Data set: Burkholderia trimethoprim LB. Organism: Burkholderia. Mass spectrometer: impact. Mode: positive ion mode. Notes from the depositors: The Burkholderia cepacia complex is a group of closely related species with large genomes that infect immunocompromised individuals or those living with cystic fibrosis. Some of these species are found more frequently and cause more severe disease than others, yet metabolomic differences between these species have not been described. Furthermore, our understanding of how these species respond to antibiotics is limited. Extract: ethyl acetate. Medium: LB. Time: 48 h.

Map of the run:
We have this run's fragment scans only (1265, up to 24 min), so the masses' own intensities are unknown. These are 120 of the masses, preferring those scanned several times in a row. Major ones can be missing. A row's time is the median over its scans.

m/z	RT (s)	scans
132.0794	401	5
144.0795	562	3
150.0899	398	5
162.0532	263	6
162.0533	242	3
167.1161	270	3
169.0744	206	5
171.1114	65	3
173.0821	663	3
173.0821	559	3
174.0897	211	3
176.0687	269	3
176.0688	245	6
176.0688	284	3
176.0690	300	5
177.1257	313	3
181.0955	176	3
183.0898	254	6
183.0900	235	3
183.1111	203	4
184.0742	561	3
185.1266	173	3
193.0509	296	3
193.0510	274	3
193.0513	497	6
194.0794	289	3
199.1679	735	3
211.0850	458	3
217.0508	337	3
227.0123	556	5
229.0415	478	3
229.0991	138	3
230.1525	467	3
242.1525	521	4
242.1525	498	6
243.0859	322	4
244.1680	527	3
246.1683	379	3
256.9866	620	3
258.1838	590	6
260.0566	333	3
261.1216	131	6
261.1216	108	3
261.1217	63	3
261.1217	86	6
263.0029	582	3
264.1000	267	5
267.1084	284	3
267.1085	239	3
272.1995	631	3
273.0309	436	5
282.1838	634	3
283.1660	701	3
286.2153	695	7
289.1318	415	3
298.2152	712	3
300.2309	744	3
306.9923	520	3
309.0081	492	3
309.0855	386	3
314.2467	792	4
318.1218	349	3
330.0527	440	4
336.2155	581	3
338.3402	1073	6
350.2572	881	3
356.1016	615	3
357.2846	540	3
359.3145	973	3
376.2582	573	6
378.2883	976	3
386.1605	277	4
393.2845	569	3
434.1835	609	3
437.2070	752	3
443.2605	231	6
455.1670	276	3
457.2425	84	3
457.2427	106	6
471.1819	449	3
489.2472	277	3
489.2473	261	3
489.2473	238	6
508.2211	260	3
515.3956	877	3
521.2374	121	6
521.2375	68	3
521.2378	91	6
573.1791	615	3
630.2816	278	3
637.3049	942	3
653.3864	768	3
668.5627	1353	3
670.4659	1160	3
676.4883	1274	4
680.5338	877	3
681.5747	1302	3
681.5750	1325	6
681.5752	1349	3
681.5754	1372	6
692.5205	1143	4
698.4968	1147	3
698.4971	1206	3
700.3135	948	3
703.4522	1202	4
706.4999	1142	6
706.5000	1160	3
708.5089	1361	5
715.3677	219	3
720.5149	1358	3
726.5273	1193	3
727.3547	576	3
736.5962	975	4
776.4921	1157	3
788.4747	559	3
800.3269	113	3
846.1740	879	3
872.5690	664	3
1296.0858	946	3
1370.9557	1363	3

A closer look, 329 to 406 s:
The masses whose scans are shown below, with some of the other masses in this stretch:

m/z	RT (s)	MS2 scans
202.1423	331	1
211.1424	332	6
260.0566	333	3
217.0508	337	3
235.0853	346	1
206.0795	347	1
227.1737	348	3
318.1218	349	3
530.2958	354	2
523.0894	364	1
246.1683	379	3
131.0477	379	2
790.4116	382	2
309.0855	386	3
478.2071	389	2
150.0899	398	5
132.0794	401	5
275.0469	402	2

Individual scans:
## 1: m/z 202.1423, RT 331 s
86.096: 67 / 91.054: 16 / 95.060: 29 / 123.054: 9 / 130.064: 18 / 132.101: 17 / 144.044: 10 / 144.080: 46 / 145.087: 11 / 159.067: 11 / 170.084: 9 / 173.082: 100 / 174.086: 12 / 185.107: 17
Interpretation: Composition C10H20NO3+; not identified further. This scan alone may not settle the call. Some main peaks are unassigned, so the spectrum may be mixed.

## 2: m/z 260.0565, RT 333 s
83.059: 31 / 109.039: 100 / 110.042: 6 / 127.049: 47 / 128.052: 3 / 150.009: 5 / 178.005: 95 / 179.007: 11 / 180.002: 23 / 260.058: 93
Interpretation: Ion C13H11ClN3O+, likely [M+H]+ of C13H10ClN3O; structure open.
Peak formulas, by exact mass: 83.059 C4H7N2+; 109.039 C5H5N2O+; 150.009 C8H5ClN+; 178.005 C9H5ClNO+ loss of C4H6N2; 260.058 precursor

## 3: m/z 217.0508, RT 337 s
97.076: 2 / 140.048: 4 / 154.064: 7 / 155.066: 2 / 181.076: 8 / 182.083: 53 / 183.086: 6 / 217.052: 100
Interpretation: Ion C12H10ClN2+, likely [M+H]+ of C12H9ClN2; structure open.
Peak formulas, by exact mass: 140.048 C10H6N+ loss of C2H4ClN; 154.064 C11H8N+ loss of CH2ClN; 181.076 C12H9N2+ loss of HCl; 217.052 precursor
Ranked candidates for C12H9ClN2 [M+H]+: 0.16 6-chloro-1-methyl-9H-pyrido[3,4-b]indole, Cc1nccc2c1[nH]c1ccc(Cl)cc12; 0.11 ClCc1nccc2c1[nH]c1ccccc12 (in silico); 0.08 7-chloro-1-methyl-9H-pyrido[3,4-b]indole, Cc1nccc2c1[nH]c1cc(Cl)ccc12; 0.03 3-chloro-1-methyl-9H-pyrido[3,4-b]indole, Cc1nc(Cl)cc2c1[nH]c1ccccc12; 0.62 none of these

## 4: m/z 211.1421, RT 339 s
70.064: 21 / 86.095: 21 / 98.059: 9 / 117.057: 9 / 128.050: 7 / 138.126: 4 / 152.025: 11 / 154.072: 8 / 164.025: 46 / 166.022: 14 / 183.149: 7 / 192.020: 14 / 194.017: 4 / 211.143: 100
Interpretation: Composition C11H19N2O2+; not identified further.

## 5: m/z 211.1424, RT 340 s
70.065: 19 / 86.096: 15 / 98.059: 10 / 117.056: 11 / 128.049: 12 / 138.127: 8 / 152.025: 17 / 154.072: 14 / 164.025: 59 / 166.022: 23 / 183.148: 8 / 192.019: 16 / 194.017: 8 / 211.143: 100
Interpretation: Composition C11H19N2O2+; not identified further.

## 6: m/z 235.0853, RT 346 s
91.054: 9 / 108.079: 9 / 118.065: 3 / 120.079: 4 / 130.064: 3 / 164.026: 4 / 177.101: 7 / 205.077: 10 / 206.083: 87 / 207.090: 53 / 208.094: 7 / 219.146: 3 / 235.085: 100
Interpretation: Ion C15H11N2O+, likely [M+H]+ of C15H10N2O; structure open.
Peak formulas, by exact mass: 91.054 C7H7+; 205.077 C14H9N2+ loss of CH2O; 207.090 C14H11N2+ loss of CO; 235.085 precursor

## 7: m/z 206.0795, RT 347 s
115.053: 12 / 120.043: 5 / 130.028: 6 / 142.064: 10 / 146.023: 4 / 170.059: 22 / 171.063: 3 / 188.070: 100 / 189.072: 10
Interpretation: Composition C11H12NO3+; not identified further. This scan alone may not settle the call.
Peak formulas, by exact mass: 115.053 C9H7+ loss of C2H5NO3; 120.043 C7H6NO+ loss of C4H6O2; 142.064 C10H8N+ loss of CH2O2 + H2O; 170.059 C11H8NO+ loss of 2 H2O; 188.070 C11H10NO2+ loss of H2O

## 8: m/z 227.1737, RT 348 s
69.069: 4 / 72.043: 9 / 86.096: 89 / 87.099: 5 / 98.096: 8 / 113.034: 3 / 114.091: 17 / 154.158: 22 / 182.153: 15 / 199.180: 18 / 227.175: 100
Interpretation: Composition C12H23N2O2+; not identified further. Likely class: Carboxylic acids and derivatives.
Peak formulas, by exact mass: 69.069 C5H9+; 72.043 C3H6NO+; 86.096 C5H12N+; 98.096 C6H12N+; 114.091 C6H12NO+; 154.158 C10H20N+ loss of C2H3NO2; 182.153 C11H20NO+ loss of CH3NO; 199.180 C11H23N2O+ loss of CO; 227.175 precursor

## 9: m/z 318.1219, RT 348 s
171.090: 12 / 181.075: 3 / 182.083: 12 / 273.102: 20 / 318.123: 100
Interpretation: Ion formula probably C19H16N3O2+. This scan alone may not settle the call.
Peak formulas, by exact mass: 171.090 C11H11N2+; 181.075 C12H9N2+; 273.102 C18H13N2O+ loss of CH3NO; 318.123 precursor

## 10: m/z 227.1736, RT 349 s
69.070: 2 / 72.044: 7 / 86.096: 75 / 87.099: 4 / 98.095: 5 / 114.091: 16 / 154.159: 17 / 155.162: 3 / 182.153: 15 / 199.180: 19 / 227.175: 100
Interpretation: Composition C12H23N2O2+; not identified further. Likely class: Carboxylic acids and derivatives.
Peak formulas, by exact mass: 72.044 C3H6NO+; 86.096 C5H12N+; 98.095 C6H12N+; 114.091 C6H12NO+; 154.159 C10H20N+ loss of C2H3NO2; 182.153 C11H20NO+ loss of CH3NO; 199.180 C11H23N2O+ loss of CO; 227.175 precursor

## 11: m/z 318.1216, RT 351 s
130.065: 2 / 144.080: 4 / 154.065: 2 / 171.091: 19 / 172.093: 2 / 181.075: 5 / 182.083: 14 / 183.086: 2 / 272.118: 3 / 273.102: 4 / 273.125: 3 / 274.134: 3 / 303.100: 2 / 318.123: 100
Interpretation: Composition C19H16N3O2+; not identified further.
Peak formulas, by exact mass: 130.065 C9H8N+; 144.080 C10H10N+; 154.065 C11H8N+; 171.091 C11H11N2+; 181.075 C12H9N2+; 272.118 C18H14N3+ loss of CH2O2; 273.102 C18H13N2O+ loss of CH3NO; 274.134 C18H16N3+ loss of CO2; 318.123 precursor

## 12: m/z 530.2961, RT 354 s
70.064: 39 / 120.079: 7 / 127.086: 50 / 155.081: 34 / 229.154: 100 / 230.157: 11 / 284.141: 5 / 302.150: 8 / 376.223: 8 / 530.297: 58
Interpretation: Ion C27H40N5O6+, likely [M+H]+ of C27H39N5O6; structure open. Likely class: Polypeptides.
Peak formulas, by exact mass: 70.064 C4H8N+; 120.079 C8H10N+; 127.086 C6H11N2O+; 155.081 C7H11N2O2+; 229.154 C11H21N2O3+; 284.141 C21H18N+; 302.150 C16H20N3O3+; 530.297 precursor
Ranked candidates for C27H39N5O6 [M+H]+: 0.49 CCC(C)C(NC(=O)C1CCCN1C(=O)C(Cc1ccccc1)NC(=O)C1CCCN1C(=O)CN)C(=O)O; 0.21 CC(C)CC(NC(=O)C1CCCN1C(=O)C(Cc1ccccc1)NC(=O)C1CCCN1C(=O)CN)C(=O)O; 0.30 none of these

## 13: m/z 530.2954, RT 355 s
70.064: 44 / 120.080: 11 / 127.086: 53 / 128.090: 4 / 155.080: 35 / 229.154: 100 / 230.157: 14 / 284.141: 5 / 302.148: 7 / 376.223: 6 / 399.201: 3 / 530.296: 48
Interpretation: Ion C27H40N5O6+, likely [M+H]+ of C27H39N5O6; structure open. Likely class: Polypeptides.
Peak formulas, by exact mass: 70.064 C4H8N+; 120.080 C8H10N+; 127.086 C6H11N2O+; 155.080 C7H11N2O2+; 229.154 C11H21N2O3+; 302.148 C16H20N3O3+; 530.296 precursor
Ranked candidates for C27H39N5O6 [M+H]+: 0.49 CCC(C)C(NC(=O)C1CCCN1C(=O)C(Cc1ccccc1)NC(=O)C1CCCN1C(=O)CN)C(=O)O; 0.21 CC(C)CC(NC(=O)C1CCCN1C(=O)C(Cc1ccccc1)NC(=O)C1CCCN1C(=O)CN)C(=O)O; 0.30 none of these

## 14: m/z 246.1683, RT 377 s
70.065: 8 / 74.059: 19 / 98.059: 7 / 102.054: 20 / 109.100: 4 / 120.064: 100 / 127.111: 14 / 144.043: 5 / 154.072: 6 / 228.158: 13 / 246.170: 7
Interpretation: Composition C12H24NO4+; not identified further. Likely class: Carboxylic acids and derivatives.
Peak formulas, by exact mass: 70.065 C4H8N+; 74.059 C3H8NO+; 98.059 C5H8NO+; 102.054 C4H8NO2+; 109.100 C8H13+; 120.064 C4H10NO3+; 127.111 C8H15O+; 228.158 C12H22NO3+ loss of H2O; 246.170 precursor

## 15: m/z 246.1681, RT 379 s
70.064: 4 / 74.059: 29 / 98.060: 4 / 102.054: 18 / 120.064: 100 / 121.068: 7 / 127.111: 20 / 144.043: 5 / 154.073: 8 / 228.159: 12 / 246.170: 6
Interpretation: Composition C12H24NO4+; not identified further. Likely class: Carboxylic acids and derivatives.
Peak formulas, by exact mass: 74.059 C3H8NO+; 102.054 C4H8NO2+; 120.064 C4H10NO3+; 127.111 C8H15O+; 228.159 C12H22NO3+ loss of H2O; 246.170 precursor

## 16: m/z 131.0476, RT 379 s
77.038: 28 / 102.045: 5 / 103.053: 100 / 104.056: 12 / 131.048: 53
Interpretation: Composition C9H7O+; not identified further.
Peak formulas, by exact mass: 77.038 C6H5+ loss of C3H2O; 103.053 C8H7+ loss of CO; 131.048 precursor

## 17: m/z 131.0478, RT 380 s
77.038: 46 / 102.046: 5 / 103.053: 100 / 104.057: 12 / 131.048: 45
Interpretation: Composition C9H7O+; not identified further.
Peak formulas, by exact mass: 77.038 C6H5+ loss of C3H2O; 103.053 C8H7+ loss of CO; 131.048 precursor

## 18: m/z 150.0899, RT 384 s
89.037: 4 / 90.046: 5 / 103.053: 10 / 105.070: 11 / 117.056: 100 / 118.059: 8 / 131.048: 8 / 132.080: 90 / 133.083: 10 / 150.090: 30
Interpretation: Composition C9H12NO+; not identified further.
Peak formulas, by exact mass: 89.037 C7H5+ loss of C2H7NO; 103.053 C8H7+ loss of CH5NO; 105.070 C8H9+ loss of CH3NO; 132.080 C9H10N+ loss of H2O; 150.090 precursor

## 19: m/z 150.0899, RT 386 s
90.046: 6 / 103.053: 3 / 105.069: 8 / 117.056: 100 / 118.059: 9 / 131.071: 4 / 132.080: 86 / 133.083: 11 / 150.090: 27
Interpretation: Composition C9H12NO+; not identified further.
Peak formulas, by exact mass: 105.069 C8H9+ loss of CH3NO; 132.080 C9H10N+ loss of H2O; 150.090 precursor

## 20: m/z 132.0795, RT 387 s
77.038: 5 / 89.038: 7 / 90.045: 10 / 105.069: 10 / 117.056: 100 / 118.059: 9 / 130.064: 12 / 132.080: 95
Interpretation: Composition C9H10N+; not identified further. Likely class: Indoles and derivatives.
Peak formulas, by exact mass: 77.038 C6H5+ loss of C3H5N; 89.038 C7H5+ loss of C2H5N; 105.069 C8H9+ loss of HCN; 132.080 precursor

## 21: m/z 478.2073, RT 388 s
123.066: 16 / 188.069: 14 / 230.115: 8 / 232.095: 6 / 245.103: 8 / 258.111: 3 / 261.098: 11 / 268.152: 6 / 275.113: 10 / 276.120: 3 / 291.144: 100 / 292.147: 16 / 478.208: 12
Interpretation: Ranked ion formulas (unconfirmed): C21H36NO9S+, score 0.12. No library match.

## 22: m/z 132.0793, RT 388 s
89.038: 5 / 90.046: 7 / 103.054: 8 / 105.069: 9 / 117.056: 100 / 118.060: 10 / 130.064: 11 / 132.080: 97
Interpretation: Composition C9H10N+; not identified further. Likely class: Indoles and derivatives.
Peak formulas, by exact mass: 89.038 C7H5+ loss of C2H5N; 103.054 C8H7+ loss of CH3N; 105.069 C8H9+ loss of HCN; 132.080 precursor

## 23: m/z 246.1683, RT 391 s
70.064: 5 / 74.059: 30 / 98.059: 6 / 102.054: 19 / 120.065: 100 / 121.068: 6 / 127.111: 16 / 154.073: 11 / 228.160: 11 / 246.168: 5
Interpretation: Composition C12H24NO4+; not identified further. Likely class: Carboxylic acids and derivatives.
Peak formulas, by exact mass: 70.064 C4H8N+; 74.059 C3H8NO+; 98.059 C5H8NO+; 102.054 C4H8NO2+; 120.065 C4H10NO3+; 127.111 C8H15O+; 228.160 C12H22NO3+ loss of H2O; 246.168 precursor

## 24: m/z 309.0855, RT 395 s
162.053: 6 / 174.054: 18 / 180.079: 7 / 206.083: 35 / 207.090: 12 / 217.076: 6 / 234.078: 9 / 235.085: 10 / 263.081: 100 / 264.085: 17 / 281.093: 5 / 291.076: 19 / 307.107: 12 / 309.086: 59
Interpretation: Ion C17H13N2O4+, likely [M+H]+ of C17H12N2O4; structure open. Likely class: Harmala alkaloids.
Peak formulas, by exact mass: 162.053 C9H8NO2+; 174.054 C10H8NO2+; 180.079 C13H10N+; 207.090 C14H11N2+; 217.076 C15H9N2+ loss of C2H4O4; 235.085 C15H11N2O+ loss of C2H2O3; 263.081 C16H11N2O2+ loss of CH2O2; 281.093 C16H13N2O3+ loss of CO; 291.076 C17H11N2O3+ loss of H2O; 309.086 precursor
Ranked candidates for C17H12N2O4 [M+H]+: 0.38 Flazin, O=C(O)c1cc2c([nH]c3ccccc32)c(-c2ccc(CO)o2)n1; 0.10 Chaetominedione, O=c1[nH]c(=O)c(-c2ccc(CO)o2)c2[nH]c3ccccc3cc1-2; 0.08 O=C(O)c1cccc2[nH]c(C=Cc3ccc4c(c3)OOC4)nc12; 0.03 O=C1c2ncccc2-c2[nH]c(=O)c3cc(CO)c(CO)cc3c21; 0.41 none of these

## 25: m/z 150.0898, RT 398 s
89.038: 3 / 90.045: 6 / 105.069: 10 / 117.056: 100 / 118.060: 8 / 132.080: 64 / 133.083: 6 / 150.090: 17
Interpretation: Ion C9H12NO+, likely [M+H]+ of C9H11NO; structure open.
Peak formulas, by exact mass: 105.069 C8H9+ loss of CH3NO; 132.080 C9H10N+ loss of H2O; 150.090 precursor
Ranked candidates for C9H11NO [M+H]+: 0.37 Cathinone, CC(N)C(=O)c1ccccc1; 0.05 2-amino-1-(4-methylphenyl)ethanone, Cc1ccc(C(=O)CN)cc1; 0.04 2-(methylamino)-1-phenylethanone, CNCC(=O)c1ccccc1; 0.54 none of these

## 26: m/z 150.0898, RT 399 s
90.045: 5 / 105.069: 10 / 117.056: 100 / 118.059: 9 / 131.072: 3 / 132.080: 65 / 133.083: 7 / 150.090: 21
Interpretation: Ion C9H12NO+, likely [M+H]+ of C9H11NO; structure open.
Peak formulas, by exact mass: 105.069 C8H9+ loss of CH3NO; 132.080 C9H10N+ loss of H2O; 150.090 precursor
Ranked candidates for C9H11NO [M+H]+: 0.37 Cathinone, CC(N)C(=O)c1ccccc1; 0.05 2-amino-1-(4-methylphenyl)ethanone, Cc1ccc(C(=O)CN)cc1; 0.04 2-(methylamino)-1-phenylethanone, CNCC(=O)c1ccccc1; 0.54 none of these

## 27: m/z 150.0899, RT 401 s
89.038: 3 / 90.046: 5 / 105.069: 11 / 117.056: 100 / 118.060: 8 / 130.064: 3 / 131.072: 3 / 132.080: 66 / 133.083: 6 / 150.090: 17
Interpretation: Ion C9H12NO+, likely [M+H]+ of C9H11NO; structure open.
Peak formulas, by exact mass: 105.069 C8H9+ loss of CH3NO; 132.080 C9H10N+ loss of H2O; 150.090 precursor
Ranked candidates for C9H11NO [M+H]+: 0.37 Cathinone, CC(N)C(=O)c1ccccc1; 0.05 2-amino-1-(4-methylphenyl)ethanone, Cc1ccc(C(=O)CN)cc1; 0.04 2-(methylamino)-1-phenylethanone, CNCC(=O)c1ccccc1; 0.54 none of these

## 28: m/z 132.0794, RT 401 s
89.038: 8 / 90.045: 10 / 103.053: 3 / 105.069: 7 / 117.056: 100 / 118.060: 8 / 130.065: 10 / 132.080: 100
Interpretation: Appears at about the same time as scan 25, and together they fit one molecule, C9H11NO, as [M+H]+ there and [M+H-H2O]+ here. So this ion is probably C9H10N+.
Peak formulas, by exact mass: 89.038 C7H5+ loss of C2H5N; 105.069 C8H9+ loss of HCN; 132.080 precursor

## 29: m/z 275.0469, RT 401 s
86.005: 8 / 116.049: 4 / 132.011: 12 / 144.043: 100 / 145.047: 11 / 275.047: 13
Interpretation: Ion C13H11N2O3S+, likely [M+H]+ of C13H10N2O3S; structure open.
Peak formulas, by exact mass: 86.005 C3H4NS+; 116.049 C8H6N+; 132.011 C4H6NO2S+; 144.043 C9H6NO+; 275.047 precursor
Ranked candidates for C13H10N2O3S [M+H]+: 0.49 Indolokine A4, O=C(C1=NC(C(=O)O)CS1)c1c[nH]c2ccccc12; 0.51 none of these

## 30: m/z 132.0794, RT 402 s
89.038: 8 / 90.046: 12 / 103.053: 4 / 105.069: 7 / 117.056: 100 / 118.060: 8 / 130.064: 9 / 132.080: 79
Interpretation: Comes out with scan 25, and the two masses fit one molecule, C9H11NO, as [M+H]+ there and [M+H-H2O]+ here. The ion is then C9H10N+.
Peak formulas, by exact mass: 89.038 C7H5+ loss of C2H5N; 105.069 C8H9+ loss of HCN; 132.080 precursor

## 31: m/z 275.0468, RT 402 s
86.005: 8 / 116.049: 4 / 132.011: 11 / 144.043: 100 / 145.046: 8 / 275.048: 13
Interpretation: Ion C13H11N2O3S+, likely [M+H]+ of C13H10N2O3S; structure open.
Peak formulas, by exact mass: 86.005 C3H4NS+; 132.011 C4H6NO2S+; 144.043 C9H6NO+; 275.048 precursor
Ranked candidates for C13H10N2O3S [M+H]+: 0.49 Indolokine A4, O=C(C1=NC(C(=O)O)CS1)c1c[nH]c2ccccc12; 0.51 none of these

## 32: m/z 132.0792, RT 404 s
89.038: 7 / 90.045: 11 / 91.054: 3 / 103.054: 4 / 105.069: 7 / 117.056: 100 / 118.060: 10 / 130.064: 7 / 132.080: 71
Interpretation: Appears at about the same time as scan 25, and together they fit one molecule, C9H11NO, as [M+H]+ there and [M+H-H2O]+ here. That would make the ion C9H10N+.
Peak formulas, by exact mass: 89.038 C7H5+ loss of C2H5N; 103.054 C8H7+ loss of CH3N; 105.069 C8H9+ loss of HCN; 132.080 precursor

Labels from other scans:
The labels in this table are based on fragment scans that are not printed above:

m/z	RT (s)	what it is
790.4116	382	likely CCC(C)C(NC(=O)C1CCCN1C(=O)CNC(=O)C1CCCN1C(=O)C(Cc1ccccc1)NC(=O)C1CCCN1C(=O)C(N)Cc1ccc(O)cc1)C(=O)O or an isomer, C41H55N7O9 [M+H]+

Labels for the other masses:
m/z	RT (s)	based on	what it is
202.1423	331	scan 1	probably C10H20NO3+ (the spectrum may be mixed)
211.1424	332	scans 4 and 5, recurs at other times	probably C11H19N2O2+ (perhaps background, or a peak's tail)
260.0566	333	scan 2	probably C13H10ClN3O [M+H]+
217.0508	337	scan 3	probably C12H9ClN2 [M+H]+
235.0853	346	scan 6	probably C15H10N2O [M+H]+
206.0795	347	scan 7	probably C11H12NO3+
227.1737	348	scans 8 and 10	C12H23N2O2+
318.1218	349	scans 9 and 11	tentatively C19H16N3O2+
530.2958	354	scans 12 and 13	probably C27H39N5O6 [M+H]+
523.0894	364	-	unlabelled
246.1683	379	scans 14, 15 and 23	C12H24NO4+
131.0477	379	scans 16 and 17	C9H7O+
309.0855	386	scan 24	probably C17H12N2O4 [M+H]+
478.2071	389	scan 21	unlabelled
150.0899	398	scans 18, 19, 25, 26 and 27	probably C9H11NO [M+H]+
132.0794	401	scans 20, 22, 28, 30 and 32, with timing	probably [M+H-H2O]+ of the molecule that gives 150.0899 (C9H11NO)
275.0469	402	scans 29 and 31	probably C13H10N2O3S [M+H]+

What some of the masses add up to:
- At 398 s, 2 masses probably come from one molecule, C9H11NO: 150.0899 [M+H]+ and 132.0794 [M+H-H2O]+.